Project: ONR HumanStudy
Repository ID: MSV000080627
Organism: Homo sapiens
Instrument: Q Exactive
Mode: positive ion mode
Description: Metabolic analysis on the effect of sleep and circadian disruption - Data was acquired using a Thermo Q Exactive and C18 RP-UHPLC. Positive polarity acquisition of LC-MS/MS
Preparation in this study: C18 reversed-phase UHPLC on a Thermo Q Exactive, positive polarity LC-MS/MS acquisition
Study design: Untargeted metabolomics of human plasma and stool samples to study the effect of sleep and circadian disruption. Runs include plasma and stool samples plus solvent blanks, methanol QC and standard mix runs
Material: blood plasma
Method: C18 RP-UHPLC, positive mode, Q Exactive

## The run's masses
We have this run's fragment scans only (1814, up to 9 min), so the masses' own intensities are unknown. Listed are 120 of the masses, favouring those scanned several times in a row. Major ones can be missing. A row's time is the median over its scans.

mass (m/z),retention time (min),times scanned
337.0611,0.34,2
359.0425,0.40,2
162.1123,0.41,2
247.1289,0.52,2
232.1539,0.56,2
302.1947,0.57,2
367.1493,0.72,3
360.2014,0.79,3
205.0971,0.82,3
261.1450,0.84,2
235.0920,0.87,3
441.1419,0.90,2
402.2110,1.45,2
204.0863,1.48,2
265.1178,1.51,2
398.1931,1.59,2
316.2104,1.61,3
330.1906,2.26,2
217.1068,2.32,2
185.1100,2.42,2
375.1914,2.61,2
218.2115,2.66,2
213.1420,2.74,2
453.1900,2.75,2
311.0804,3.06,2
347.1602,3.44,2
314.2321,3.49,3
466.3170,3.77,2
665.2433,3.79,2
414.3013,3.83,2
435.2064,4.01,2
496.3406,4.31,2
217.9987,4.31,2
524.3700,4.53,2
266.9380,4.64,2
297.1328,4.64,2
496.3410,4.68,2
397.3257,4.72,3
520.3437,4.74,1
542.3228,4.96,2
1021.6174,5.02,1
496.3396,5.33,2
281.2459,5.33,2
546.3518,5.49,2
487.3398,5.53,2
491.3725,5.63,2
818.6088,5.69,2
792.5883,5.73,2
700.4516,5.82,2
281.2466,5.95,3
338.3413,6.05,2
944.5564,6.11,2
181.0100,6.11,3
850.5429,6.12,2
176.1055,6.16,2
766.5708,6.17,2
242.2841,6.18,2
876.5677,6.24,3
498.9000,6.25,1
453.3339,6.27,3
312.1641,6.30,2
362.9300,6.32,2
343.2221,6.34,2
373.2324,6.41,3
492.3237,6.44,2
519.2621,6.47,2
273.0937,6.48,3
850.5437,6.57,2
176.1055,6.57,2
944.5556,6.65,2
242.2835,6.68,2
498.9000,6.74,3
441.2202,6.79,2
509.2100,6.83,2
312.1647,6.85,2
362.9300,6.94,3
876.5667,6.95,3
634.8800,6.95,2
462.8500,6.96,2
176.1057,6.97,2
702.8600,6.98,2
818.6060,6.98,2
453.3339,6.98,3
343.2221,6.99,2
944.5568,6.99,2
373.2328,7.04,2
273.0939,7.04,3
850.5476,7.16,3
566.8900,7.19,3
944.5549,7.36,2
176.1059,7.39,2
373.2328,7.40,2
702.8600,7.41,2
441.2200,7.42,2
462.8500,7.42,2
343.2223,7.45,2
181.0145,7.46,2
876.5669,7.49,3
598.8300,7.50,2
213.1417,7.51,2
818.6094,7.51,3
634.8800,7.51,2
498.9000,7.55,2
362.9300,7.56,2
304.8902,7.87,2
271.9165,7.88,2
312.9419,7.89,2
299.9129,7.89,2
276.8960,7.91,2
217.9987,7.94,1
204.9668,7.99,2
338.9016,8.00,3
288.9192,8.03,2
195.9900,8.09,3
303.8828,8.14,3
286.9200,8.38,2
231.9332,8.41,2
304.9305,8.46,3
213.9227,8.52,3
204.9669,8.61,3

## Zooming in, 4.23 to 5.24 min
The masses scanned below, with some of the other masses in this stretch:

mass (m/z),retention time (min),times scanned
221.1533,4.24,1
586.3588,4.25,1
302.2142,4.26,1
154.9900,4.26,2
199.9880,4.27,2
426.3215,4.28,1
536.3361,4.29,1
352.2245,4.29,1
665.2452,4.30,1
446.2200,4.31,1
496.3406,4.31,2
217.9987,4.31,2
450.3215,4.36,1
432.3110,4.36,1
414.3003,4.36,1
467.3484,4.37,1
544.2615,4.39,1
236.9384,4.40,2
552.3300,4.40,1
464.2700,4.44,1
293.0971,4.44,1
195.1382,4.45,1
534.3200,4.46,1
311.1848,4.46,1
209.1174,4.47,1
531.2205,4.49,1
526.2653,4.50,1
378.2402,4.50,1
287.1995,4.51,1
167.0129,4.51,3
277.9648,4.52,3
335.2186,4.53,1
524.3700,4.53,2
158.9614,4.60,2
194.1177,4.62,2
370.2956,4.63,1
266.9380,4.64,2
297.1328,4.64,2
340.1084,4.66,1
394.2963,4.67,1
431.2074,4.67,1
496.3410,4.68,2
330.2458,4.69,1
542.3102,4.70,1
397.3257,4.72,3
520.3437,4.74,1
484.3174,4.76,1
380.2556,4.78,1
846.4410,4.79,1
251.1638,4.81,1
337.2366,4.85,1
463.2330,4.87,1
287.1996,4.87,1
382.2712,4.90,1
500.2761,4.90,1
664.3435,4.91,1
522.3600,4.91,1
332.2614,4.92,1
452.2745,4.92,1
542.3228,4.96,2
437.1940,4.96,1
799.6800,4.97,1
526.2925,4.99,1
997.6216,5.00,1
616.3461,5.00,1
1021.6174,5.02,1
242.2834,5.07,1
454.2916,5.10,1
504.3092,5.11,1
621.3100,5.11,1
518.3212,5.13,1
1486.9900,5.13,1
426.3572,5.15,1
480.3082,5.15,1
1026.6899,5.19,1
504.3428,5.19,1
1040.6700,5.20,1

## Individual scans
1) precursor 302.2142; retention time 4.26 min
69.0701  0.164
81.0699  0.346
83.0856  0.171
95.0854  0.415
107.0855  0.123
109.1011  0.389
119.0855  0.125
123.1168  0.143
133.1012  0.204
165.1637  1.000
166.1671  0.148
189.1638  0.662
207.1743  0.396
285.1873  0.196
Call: Best ion formula, uncertain: C16H32NO2S+. Confidence 0.81.
Peaks: 285.1873 C16H29O2S+ loss of NH3; 207.1743 C14H23O+; 189.1638 C14H21+; 165.1637 C12H21+; 133.1012 C10H13+; 123.1168 C9H15+; 119.0855 C9H11+; 109.1011 C8H13+; 107.0855 C8H11+; 95.0854 C7H11+; 83.0856 C6H11+; 81.0699 C6H9+; 69.0701 C5H9+

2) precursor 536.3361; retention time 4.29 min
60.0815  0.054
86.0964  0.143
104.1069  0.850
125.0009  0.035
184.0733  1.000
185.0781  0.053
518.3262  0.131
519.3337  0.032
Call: Tentatively the lipid LPC 18:2;O (C26H50NO8P, [M+H]+). Confidence 0.95.
Peaks: 518.3262 C26H49NO7P+ loss of H2O; 184.0733 C5H15NO4P+; 104.1069 C5H14NO+; 86.0964 C5H12N+; 60.0815 C3H10N+

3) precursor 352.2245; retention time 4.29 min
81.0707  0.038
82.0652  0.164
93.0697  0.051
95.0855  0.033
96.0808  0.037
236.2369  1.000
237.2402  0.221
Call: The ion is C16H35NO5P+.

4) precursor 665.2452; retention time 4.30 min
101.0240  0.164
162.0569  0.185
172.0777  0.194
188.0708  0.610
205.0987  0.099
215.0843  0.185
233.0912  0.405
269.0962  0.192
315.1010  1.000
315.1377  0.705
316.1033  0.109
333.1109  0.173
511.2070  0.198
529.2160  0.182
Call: Low-mass fragments fit 101.0240 C4H5O3+. No confident formula. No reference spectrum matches.

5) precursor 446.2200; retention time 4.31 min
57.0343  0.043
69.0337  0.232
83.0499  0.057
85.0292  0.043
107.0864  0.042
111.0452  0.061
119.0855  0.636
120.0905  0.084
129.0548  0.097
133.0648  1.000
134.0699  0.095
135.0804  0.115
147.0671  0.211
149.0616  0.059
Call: Low-mass fragments fit 129.0548 C6H9O3+, 119.0855 C9H11+, 83.0499 C5H7O+. No confident formula. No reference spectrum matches.

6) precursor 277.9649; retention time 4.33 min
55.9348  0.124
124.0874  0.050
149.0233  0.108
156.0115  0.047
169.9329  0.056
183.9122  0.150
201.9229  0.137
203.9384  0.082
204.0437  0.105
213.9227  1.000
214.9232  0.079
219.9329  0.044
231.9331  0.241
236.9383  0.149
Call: Reads as inorganic or metal-containing ion. Confidence 0.80.

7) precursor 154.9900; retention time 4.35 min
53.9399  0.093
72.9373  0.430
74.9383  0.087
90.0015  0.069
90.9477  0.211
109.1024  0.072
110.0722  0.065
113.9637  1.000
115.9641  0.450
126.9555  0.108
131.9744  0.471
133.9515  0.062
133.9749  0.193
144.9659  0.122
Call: Reads as inorganic or metal-containing ion. Confidence 0.80.

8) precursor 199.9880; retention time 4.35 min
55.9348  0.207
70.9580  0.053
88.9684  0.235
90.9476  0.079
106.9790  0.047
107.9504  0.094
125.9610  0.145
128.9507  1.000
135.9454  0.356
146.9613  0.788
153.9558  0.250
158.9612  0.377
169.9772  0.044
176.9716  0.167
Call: Reads as inorganic or metal-containing ion. Confidence 0.80.

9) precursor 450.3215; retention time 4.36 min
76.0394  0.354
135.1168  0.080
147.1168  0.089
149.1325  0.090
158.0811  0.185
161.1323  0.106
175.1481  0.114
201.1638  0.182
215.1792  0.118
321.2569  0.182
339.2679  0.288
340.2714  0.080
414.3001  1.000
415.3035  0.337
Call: Neutral formula C26H43NO5 ([M+H]+); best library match Glycoursodeoxycholic acid, SMILES CC(CCC(=O)NCC(=O)O)C1CCC2C3C(O)CC4CC(O)CCC4(C)C3CCC12C.
Peaks: 414.3001 C26H40NO3+ loss of 2 H2O; 339.2679 C24H35O+; 321.2569 C24H33+; 215.1792 C16H23+; 201.1638 C15H21+; 175.1481 C13H19+; 161.1323 C12H17+; 158.0811 C7H12NO3+ (*C(C)CCC(=O)NCC(=O)O); 149.1325 C11H17+; 147.1168 C11H15+; 135.1168 C10H15+; 76.0394 C2H6NO2+

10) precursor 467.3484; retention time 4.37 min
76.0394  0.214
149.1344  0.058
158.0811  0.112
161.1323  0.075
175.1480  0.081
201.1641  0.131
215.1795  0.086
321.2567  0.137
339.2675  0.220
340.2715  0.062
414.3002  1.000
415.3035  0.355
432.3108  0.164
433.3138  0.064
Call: Appears at about the same time as scan 9, and the two masses fit one molecule, C26H43NO5, as [M+H]+ there and [M+NH4]+ here. Likely Glycoursodeoxycholic acid, CC(CCC(=O)NCC(=O)O)C1CCC2C3C(O)CC4CC(O)CCC4(C)C3CCC12C or a close isomer (C26H43NO5, [M+NH4]+). Confidence 0.84.
Peaks: 432.3108 C26H42NO4+ loss of H2O + NH3; 414.3002 C26H40NO3+ loss of 2 H2O + NH3; 339.2675 C24H35O+; 321.2567 C24H33+; 215.1795 C16H23+; 201.1641 C15H21+; 175.1480 C13H19+; 161.1323 C12H17+; 158.0811 C7H12NO3+; 76.0394 C2H6NO2+

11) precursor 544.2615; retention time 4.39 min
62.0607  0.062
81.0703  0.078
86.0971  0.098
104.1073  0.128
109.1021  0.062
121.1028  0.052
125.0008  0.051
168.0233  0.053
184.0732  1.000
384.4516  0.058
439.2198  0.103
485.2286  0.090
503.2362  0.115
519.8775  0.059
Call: Low-mass fragments fit 109.1021 C8H13+, 104.1073 C5H14NO+, 86.0971 C5H12N+, 81.0703 C6H9+, 62.0607 C2H8NO+. No confident formula. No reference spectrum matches.

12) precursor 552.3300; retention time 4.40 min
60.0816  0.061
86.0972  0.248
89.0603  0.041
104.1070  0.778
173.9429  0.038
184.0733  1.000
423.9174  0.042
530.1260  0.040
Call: Tentatively the lipid LPC 18:2;O2 (C26H50NO9P, [M+H]+). Confidence 0.91.
Peaks: 184.0733 C5H15NO4P+; 104.1070 C5H14NO+; 89.0603 C4H9O2+; 86.0972 C5H12N+; 60.0816 C3H10N+

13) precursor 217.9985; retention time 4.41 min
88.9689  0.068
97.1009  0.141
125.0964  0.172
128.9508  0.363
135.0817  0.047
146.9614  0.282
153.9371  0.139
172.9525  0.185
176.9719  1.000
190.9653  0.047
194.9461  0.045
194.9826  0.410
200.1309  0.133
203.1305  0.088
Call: Reads as inorganic or metal-containing ion. Confidence 0.80.

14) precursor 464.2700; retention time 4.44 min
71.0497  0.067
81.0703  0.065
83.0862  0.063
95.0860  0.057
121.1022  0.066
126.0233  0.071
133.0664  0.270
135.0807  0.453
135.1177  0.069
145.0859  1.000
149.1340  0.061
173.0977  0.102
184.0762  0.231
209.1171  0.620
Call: Low-mass fragments fit 135.1177 C10H15+, 135.0807 C9H11O+, 95.0860 C7H11+, 83.0862 C6H11+, 81.0703 C6H9+, 71.0497 C4H7O+. No confident formula. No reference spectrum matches.

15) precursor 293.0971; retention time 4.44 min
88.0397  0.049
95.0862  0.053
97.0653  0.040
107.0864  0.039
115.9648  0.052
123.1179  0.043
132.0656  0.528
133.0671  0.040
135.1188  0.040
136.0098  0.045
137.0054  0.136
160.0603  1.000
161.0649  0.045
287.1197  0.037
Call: Likely EDTA, O=C(O)CN(CCN(CC(=O)O)CC(=O)O)CC(=O)O (C10H16N2O8, [M+H]+). Confidence 0.71. Likely class: Carboxylic acids and derivatives.
Peaks: 160.0603 C6H10NO4+ (*CCN(CC(=O)O)CC(=O)O); 132.0656 C5H10NO3+; 95.0862 C7H11+; 88.0397 C3H6NO2+
Ranked candidates for C10H16N2O8 [M+H]+: EDTA, O=C(O)CN(CCN(CC(=O)O)CC(=O)O)CC(=O)O, p=71%; not listed, p=29%

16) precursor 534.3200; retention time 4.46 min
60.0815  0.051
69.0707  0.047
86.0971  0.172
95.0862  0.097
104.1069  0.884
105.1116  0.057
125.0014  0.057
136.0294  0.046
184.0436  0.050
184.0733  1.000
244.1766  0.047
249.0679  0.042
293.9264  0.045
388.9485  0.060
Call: Appears at about the same time as scan 12, and the two masses fit one molecule, C26H50NO9P, as [M+H]+ there and [M+H-H2O]+ here. Going by this scan only: Probably PC 18:2, C26H48NO8P, as [M+H]+. Confidence 0.87.
Peaks: 249.0679 C13H14O3P+; 184.0733 C5H15NO4P+; 104.1069 C5H14NO+; 95.0862 C7H11+; 86.0971 C5H12N+; 69.0707 C5H9+; 60.0815 C3H10N+

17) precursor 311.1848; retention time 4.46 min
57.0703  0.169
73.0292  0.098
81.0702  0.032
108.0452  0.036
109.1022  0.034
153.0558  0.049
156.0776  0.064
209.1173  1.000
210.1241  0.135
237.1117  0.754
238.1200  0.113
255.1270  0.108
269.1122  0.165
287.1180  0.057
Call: Ion C17H27O5+, likely [M+H]+ of C17H26O5; structure open. Confidence 0.79.
Peaks: 238.1200 C13H18O4+•; 237.1117 C13H17O4+ loss of C4H10O; 210.1241 C12H18O3+•; 209.1173 C12H17O3+; 73.0292 C3H5O2+; 57.0703 C4H9+

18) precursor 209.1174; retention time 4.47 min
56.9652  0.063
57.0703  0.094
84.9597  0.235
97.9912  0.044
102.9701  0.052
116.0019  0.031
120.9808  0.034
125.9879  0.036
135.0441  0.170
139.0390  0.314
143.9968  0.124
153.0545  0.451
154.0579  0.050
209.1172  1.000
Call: Best ion formula, uncertain: C12H17O3+. May be an in-source fragment. Confidence 0.68.
Peaks: 209.1172 precursor; 153.0545 C8H9O3+ loss of C4H8; 139.0390 C7H7O3+ loss of C5H10; 135.0441 C8H7O2+ loss of C4H10O; 57.0703 C4H9+

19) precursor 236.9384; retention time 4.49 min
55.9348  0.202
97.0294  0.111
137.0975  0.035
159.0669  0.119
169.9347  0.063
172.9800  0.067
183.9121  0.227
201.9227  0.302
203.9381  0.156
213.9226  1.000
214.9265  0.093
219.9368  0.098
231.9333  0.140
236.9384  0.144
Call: Reads as inorganic or metal-containing ion. Confidence 0.80.

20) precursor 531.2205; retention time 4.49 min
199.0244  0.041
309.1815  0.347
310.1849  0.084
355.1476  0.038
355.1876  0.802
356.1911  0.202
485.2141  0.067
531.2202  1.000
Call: Ion C26H36NaO10+, likely [M+Na]+ of C26H36O10; structure open. Confidence 0.90.
Peaks: 531.2202 precursor; 485.2141 C25H34NaO8+ loss of CH2O2; 355.1876 C20H28NaO4+; 309.1815 C19H26NaO2+; 199.0244 C8H7O6+

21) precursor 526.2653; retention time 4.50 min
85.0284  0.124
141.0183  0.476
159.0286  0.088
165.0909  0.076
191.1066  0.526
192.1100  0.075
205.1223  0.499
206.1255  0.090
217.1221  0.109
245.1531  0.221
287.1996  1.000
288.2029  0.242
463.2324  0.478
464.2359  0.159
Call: Elutes with scan 20, and the two masses fit one molecule, C26H36O10, as [M+Na]+ there and [M+NH4]+ here. The ion is then C26H40NO10+.
Peaks: 463.2324 C25H35O8+ loss of CH5NO2; 287.1996 C19H27O2+; 245.1531 C16H21O2+; 217.1221 C14H17O2+; 205.1223 C13H17O2+; 191.1066 C12H15O2+; 165.0909 C10H13O2+; 159.0286 C6H7O5+; 141.0183 C6H5O4+; 85.0284 C4H5O2+

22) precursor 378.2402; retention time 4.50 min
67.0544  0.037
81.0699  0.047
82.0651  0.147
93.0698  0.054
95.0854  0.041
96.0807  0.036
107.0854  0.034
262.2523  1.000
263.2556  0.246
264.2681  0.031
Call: The ion is C18H37NO5P+.

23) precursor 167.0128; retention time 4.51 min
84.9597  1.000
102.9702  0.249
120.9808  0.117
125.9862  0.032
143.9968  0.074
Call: Reads as inorganic or metal-containing ion. Confidence 0.80.

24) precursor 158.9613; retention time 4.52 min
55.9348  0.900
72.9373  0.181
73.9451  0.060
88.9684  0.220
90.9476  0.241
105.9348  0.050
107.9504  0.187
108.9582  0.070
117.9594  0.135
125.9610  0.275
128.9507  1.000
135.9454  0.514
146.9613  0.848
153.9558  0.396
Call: Reads as salt cluster ion. Confidence 0.80.

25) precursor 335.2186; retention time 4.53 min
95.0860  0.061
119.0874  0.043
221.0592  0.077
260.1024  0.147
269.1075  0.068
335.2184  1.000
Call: Best ion formula, uncertain: C18H32NaO4+. This scan alone may not settle the call.

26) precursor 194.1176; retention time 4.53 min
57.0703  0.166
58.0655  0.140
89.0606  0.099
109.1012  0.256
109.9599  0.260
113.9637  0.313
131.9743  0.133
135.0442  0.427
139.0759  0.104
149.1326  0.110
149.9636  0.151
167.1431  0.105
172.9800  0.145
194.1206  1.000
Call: Mass differences fit C3H9N to 135.0442. Low-mass fragments fit 109.1012 C8H13+, 89.0606 C4H9O2+, 58.0655 C3H8N+, 57.0703 C4H9+. No confident formula. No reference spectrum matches.

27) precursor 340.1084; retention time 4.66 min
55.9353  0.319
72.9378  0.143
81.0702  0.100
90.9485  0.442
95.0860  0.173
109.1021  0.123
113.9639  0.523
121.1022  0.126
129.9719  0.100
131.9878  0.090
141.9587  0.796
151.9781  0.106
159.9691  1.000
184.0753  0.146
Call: Low-mass fragments fit 109.1021 C8H13+, 95.0860 C7H11+, 81.0702 C6H9+. No confident formula. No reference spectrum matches.

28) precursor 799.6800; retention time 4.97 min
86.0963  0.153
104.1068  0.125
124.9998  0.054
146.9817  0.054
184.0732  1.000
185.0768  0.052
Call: Low-mass fragments fit 104.1068 C5H14NO+, 86.0963 C5H12N+. No confident formula. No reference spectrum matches.

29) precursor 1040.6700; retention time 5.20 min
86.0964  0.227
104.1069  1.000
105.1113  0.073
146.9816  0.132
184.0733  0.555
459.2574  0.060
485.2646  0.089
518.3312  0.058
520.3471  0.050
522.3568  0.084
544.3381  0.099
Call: Best ion formula, uncertain: C52H101N2O14P2+. What was isolated is the M+1 isotope of that ion. Confidence 0.70.

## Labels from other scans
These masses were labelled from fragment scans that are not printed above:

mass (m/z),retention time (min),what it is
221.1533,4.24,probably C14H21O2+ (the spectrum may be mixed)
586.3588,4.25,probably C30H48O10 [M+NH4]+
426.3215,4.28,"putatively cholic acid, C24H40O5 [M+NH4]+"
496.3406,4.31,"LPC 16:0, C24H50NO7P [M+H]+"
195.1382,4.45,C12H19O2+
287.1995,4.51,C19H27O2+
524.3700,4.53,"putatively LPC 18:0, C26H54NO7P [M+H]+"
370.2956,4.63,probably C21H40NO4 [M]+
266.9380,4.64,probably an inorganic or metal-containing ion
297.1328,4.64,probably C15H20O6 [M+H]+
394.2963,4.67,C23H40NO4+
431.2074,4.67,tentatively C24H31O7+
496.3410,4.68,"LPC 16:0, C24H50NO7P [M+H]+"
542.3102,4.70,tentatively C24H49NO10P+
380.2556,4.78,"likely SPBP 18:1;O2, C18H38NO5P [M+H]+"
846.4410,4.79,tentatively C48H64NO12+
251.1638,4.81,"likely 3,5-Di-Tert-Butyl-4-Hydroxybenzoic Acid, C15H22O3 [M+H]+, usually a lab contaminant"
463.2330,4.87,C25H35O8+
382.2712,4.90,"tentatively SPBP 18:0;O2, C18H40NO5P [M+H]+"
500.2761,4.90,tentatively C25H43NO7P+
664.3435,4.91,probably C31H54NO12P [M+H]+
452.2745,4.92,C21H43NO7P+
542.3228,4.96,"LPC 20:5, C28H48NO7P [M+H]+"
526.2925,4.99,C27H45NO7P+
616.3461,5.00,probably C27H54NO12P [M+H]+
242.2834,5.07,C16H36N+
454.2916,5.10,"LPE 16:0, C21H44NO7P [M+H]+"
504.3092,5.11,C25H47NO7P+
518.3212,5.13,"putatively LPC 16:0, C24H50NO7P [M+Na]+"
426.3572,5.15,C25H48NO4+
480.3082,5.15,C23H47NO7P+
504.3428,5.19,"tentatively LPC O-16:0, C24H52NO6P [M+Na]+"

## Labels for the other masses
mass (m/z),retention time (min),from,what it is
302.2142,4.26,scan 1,tentatively C16H32NO2S+
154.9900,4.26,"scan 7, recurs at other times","probably an inorganic or metal-containing ion (perhaps background, or a peak's tail)"
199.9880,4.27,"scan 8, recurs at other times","probably an inorganic or metal-containing ion (perhaps background, or a peak's tail)"
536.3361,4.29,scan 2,"tentatively LPC 18:2;O, C26H50NO8P [M+H]+"
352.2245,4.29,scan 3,probably C16H35NO5P+
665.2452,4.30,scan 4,no label
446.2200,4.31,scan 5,no label
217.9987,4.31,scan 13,probably an inorganic or metal-containing ion
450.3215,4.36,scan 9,"putatively Glycoursodeoxycholic acid, C26H43NO5 [M+H]+"
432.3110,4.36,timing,probably [M+H-H2O]+ of the molecule that gives 450.3215 (putatively Glycoursodeoxycholic acid)
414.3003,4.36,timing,probably [M+H-2H2O]+ of the molecule that gives 450.3215 (putatively Glycoursodeoxycholic acid)
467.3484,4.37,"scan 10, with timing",probably [M+NH4]+ of the molecule that gives 450.3215 (putatively Glycoursodeoxycholic acid)
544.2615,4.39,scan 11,no label
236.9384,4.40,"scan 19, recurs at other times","probably an inorganic or metal-containing ion (perhaps background, or a peak's tail)"
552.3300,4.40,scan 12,"tentatively LPC 18:2;O2, C26H50NO9P [M+H]+"
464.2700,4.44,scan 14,no label
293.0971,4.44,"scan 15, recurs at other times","likely EDTA, C10H16N2O8 [M+H]+, usually a lab contaminant (perhaps background, or a peak's tail)"
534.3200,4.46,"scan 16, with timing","likely PC 18:2, C26H48NO8P [M+H]+, though it may just be [M+H-H2O]+ of the molecule that gives 552.3300 (tentatively LPC 18:2;O2)"
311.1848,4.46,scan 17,probably C17H26O5 [M+H]+
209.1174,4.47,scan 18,tentatively C12H17O3+
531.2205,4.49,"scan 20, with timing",probably [M+Na]+ of the molecule that gives 526.2653 (C26H36O10)
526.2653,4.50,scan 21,probably C26H36O10 [M+NH4]+
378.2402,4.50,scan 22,probably C18H37NO5P+
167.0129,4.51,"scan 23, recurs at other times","probably an inorganic or metal-containing ion (perhaps background, or a peak's tail)"
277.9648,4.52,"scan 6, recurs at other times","probably an inorganic or metal-containing ion (perhaps background, or a peak's tail)"
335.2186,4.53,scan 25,tentatively C18H32NaO4+
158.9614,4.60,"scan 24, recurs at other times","probably a salt cluster ion (perhaps background, or a peak's tail)"
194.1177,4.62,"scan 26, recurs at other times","no label (perhaps background, or a peak's tail)"
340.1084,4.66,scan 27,no label
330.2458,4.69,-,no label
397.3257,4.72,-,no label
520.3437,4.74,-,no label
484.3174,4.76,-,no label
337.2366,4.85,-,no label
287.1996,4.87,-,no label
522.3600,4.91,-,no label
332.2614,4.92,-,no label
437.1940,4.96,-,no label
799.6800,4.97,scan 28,no label
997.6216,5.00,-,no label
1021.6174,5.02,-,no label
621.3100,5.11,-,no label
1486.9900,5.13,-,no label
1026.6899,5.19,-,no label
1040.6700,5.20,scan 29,perhaps an isotope peak of C52H101N2O14P2+

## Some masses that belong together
- At 4.36 min, 4 masses probably come from one molecule, putatively Glycoursodeoxycholic acid (C26H43NO5): 450.3215 [M+H]+, 467.3484 [M+NH4]+, 432.3110 [M+H-H2O]+ and 414.3003 [M+H-2H2O]+.
- At 4.50 min, 2 masses probably come from one molecule, C26H36O10: 526.2653 [M+NH4]+ and 531.2205 [M+Na]+.